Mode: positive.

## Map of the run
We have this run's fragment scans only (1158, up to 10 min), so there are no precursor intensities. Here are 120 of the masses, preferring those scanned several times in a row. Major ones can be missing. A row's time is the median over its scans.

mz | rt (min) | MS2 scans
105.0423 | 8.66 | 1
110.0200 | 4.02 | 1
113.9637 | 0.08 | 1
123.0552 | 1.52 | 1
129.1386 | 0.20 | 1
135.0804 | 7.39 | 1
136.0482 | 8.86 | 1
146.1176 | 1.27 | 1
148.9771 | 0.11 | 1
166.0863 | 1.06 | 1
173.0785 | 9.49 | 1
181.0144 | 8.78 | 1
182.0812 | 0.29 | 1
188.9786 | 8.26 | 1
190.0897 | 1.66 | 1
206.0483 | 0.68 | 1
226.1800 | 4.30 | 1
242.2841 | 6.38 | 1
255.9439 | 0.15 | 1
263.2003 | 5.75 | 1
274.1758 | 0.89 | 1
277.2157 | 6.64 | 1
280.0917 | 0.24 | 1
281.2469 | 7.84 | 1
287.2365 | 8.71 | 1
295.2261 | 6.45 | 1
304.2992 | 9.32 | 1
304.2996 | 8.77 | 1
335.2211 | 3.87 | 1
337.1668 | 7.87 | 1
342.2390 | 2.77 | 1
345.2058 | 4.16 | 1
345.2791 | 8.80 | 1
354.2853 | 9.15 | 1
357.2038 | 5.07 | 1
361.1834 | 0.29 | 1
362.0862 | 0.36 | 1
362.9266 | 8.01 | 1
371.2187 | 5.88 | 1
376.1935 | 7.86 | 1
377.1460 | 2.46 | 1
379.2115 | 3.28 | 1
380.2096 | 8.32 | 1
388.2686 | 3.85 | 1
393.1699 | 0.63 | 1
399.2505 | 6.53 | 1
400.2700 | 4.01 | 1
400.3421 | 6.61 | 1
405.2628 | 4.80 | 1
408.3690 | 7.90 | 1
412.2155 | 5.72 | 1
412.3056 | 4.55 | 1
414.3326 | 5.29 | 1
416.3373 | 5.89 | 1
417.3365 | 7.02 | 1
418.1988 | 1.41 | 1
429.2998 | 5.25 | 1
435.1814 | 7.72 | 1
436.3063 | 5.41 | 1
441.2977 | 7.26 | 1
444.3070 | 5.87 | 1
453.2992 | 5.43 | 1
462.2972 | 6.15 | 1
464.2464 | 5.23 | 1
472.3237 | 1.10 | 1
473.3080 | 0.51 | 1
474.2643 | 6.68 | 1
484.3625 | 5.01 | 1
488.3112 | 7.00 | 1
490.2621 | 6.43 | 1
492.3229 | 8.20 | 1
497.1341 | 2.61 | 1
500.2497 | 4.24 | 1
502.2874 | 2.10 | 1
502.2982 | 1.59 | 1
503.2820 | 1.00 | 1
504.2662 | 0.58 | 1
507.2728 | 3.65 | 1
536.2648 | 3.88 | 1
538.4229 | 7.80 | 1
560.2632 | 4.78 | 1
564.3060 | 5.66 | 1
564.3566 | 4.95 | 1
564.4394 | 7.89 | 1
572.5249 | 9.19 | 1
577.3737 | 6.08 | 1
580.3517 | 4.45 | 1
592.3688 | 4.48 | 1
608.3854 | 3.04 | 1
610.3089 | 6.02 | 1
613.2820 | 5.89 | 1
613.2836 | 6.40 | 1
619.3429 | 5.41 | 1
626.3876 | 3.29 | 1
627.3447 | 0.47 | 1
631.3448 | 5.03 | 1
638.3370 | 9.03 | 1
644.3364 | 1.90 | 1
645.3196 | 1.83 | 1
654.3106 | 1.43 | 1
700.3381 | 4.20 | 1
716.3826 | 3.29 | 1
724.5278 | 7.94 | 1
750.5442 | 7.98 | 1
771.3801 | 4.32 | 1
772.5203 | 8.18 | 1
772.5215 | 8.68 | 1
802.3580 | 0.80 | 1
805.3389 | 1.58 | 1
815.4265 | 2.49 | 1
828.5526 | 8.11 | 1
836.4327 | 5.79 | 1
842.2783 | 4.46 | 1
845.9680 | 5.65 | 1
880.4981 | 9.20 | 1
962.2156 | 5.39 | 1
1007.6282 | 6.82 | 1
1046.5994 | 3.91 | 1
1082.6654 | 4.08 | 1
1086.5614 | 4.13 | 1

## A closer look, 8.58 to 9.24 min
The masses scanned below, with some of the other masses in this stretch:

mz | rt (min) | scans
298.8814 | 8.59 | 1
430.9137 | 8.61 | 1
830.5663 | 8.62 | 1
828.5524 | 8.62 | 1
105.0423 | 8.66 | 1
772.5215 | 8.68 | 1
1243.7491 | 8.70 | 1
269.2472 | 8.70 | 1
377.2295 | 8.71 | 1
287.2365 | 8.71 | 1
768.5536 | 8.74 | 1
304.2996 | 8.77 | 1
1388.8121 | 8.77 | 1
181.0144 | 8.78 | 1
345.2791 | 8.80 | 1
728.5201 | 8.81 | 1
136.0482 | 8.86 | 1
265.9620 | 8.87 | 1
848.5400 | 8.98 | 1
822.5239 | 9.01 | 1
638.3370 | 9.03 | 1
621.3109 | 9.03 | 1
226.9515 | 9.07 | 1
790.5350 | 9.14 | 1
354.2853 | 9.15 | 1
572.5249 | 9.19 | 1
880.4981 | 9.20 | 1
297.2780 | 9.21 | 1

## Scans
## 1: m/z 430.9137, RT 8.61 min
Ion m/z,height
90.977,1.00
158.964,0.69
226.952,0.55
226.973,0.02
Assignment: Reads as salt cluster ion. Estimated probability 0.84.

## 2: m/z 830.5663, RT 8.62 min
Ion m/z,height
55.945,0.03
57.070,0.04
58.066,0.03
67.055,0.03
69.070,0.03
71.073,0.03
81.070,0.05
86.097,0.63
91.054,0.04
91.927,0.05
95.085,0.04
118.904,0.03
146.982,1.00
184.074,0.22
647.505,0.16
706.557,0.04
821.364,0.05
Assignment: C46H82NNaO8P+; most likely C46H82NO8P as [M+Na]+. No structure assigned. Estimated probability 0.88. Likely class: Glycerophospholipids.
Assigned peaks: 81.070: C6H9+; 86.097: C5H12N+; 91.054: C7H7+; 95.085: C7H11+; 146.982: C2H5NaO4P+; 647.505: C43H67O4+

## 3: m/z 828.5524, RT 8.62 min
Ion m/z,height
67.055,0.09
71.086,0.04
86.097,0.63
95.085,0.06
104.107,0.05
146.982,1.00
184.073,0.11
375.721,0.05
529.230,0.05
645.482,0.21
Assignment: Probably PC 38:6, C46H80NO8P, as [M+Na]+. Estimated probability 0.89.
Assigned peaks: 67.055: C5H7+; 71.086: C5H11+; 86.097: C5H12N+; 95.085: C7H11+; 104.107: C5H14NO+; 146.982: C2H5NaO4P+

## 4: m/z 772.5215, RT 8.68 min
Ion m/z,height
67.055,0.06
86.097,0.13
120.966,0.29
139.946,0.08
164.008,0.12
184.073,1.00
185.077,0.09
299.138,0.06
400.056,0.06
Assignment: Best ion formula, uncertain: C43H76NNaO7P+. This ion alone may not settle the call. Estimated probability 0.57.
Assigned peaks: 67.055: C5H7+; 86.097: C5H12N+; 164.008: C2H8NNaO4P+; 299.138: C13H25NaO4P+

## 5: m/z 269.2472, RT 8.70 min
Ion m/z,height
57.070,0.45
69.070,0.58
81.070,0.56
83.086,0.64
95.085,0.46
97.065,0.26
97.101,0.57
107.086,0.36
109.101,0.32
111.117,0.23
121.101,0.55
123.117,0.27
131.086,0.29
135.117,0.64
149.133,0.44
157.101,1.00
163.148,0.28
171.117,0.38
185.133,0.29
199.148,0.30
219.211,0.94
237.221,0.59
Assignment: The ion is C17H33O2+. Estimated probability 1.00.
Assigned peaks: 57.070: C4H9+; 69.070: C5H9+; 81.070: C6H9+; 83.086: C6H11+; 95.085: C7H11+; 97.065: C6H9O+; 97.101: C7H13+; 107.086: C8H11+; 109.101: C8H13+; 111.117: C8H15+; 121.101: C9H13+; 123.117: C9H15+; 135.117: C10H15+; 219.211: C16H27+; 237.221: C16H29O+

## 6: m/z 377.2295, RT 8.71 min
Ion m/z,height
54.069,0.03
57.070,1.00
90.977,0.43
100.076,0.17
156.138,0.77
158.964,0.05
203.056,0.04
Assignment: Fragments with one fitting formula: 156.138 C9H18NO+, 100.076 C5H10NO+, 57.070 C4H9+. Formula: undetermined. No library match.

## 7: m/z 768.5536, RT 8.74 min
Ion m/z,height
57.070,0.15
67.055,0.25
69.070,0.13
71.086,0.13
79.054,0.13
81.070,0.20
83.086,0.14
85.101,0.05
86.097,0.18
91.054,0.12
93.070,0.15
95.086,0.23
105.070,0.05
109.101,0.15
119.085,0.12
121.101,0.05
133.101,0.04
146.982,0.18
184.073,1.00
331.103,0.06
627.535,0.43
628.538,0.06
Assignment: Best ion formula, uncertain: C43H79NO8P+. Estimated probability 0.84. Likely class: Glycerophospholipids.
Assigned peaks: 57.070: C4H9+; 67.055: C5H7+; 69.070: C5H9+; 71.086: C5H11+; 79.054: C6H7+; 81.070: C6H9+; 83.086: C6H11+; 85.101: C6H13+; 86.097: C5H12N+; 91.054: C7H7+; 93.070: C7H9+; 95.086: C7H11+; 105.070: C8H9+; 109.101: C8H13+; 119.085: C9H11+; 121.101: C9H13+; 133.101: C10H13+; 184.073: C5H15NO4P+; 627.535: C41H71O4+

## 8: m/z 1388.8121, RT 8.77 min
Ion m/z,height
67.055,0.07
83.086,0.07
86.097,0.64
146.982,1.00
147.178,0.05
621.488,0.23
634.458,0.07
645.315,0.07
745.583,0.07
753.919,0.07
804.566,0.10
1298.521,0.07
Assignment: Fragments with one fitting formula: 86.097 C5H12N+, 83.086 C6H11+, 67.055 C5H7+. Commonly read as 86.097 (leucine or isoleucine immonium), though other structures fit. Formula: undetermined. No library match.

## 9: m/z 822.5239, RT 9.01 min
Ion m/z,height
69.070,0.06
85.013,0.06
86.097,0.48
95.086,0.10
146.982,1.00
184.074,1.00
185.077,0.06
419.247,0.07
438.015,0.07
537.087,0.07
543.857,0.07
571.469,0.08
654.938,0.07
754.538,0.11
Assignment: Fragments with one fitting formula: 95.086 C7H11+, 86.097 C5H12N+, 69.070 C5H9+. Formula: undetermined. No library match.

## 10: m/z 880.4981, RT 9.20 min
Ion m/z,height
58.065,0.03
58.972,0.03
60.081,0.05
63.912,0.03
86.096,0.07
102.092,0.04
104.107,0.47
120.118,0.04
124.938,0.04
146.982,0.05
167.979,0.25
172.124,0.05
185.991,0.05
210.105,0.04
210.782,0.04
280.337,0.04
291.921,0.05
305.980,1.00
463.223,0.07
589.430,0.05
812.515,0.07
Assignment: Fragments with one fitting formula: 104.107 C5H14NO+, 86.096 C5H12N+, 60.081 C3H10N+. Commonly read as 104.107 (choline), though other structures fit. Formula: undetermined. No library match.

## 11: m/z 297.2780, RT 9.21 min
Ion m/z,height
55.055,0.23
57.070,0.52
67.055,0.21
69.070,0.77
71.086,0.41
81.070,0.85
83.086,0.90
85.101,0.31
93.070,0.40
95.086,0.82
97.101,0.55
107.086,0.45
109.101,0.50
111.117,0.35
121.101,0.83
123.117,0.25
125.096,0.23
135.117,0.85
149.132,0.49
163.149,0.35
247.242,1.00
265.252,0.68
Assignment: Tentatively the lipid FA 18:1 methyl ester (C19H36O2, [M+H]+). Estimated probability 0.64.
Assigned peaks: 55.055: C4H7+; 57.070: C4H9+; 67.055: C5H7+; 69.070: C5H9+; 71.086: C5H11+; 81.070: C6H9+; 83.086: C6H11+; 85.101: C6H13+; 93.070: C7H9+; 95.086: C7H11+; 97.101: C7H13+; 107.086: C8H11+; 109.101: C8H13+; 111.117: C8H15+; 121.101: C9H13+; 123.117: C9H15+; 125.096: C8H13O+; 135.117: C10H15+; 149.132: C11H17+; 163.149: C12H19+; 247.242: C18H31+; 265.252: C18H33O+

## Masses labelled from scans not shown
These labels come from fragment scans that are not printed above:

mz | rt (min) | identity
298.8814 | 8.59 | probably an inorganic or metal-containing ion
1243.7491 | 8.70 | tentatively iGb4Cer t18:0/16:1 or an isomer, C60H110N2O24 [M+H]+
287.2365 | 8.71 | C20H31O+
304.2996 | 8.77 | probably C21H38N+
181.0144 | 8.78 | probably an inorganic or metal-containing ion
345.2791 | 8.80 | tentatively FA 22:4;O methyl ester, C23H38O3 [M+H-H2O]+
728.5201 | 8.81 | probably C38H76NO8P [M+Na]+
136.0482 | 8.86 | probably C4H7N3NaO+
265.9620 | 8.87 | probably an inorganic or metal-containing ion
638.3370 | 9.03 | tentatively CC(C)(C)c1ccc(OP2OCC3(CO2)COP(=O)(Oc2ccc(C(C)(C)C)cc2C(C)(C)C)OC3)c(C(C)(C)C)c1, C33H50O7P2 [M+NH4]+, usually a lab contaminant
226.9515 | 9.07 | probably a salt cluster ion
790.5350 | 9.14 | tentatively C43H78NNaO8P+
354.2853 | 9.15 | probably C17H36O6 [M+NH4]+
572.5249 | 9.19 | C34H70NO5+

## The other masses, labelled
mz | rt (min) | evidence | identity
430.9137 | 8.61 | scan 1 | probably a salt cluster ion
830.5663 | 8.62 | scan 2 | probably C46H82NO8P [M+Na]+
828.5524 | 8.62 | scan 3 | likely PC 38:6, C46H80NO8P [M+Na]+
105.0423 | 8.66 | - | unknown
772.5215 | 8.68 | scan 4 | tentatively C43H76NNaO7P+
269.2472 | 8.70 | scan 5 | C17H33O2+
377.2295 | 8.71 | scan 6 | unknown
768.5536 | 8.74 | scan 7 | tentatively C43H79NO8P+
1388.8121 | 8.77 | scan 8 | unknown
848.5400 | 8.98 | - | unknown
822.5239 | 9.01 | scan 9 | unknown
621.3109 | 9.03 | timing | probably [M+H]+ of the molecule that gives 638.3370 (C33H50O7P2), usually a lab contaminant
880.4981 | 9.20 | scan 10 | unknown
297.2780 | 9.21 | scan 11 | tentatively FA 18:1 methyl ester, C19H36O2 [M+H]+

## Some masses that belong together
- At 9.03 min, 2 masses probably come from one molecule, tentatively CC(C)(C)c1ccc(OP2OCC3(CO2)COP(=O)(Oc2ccc(C(C)(C)C)cc2C(C)(C)C)OC3)c(C(C)(C)C)c1 (C33H50O7P2), usually a lab contaminant: 638.3370 [M+NH4]+ and 621.3109 [M+H]+.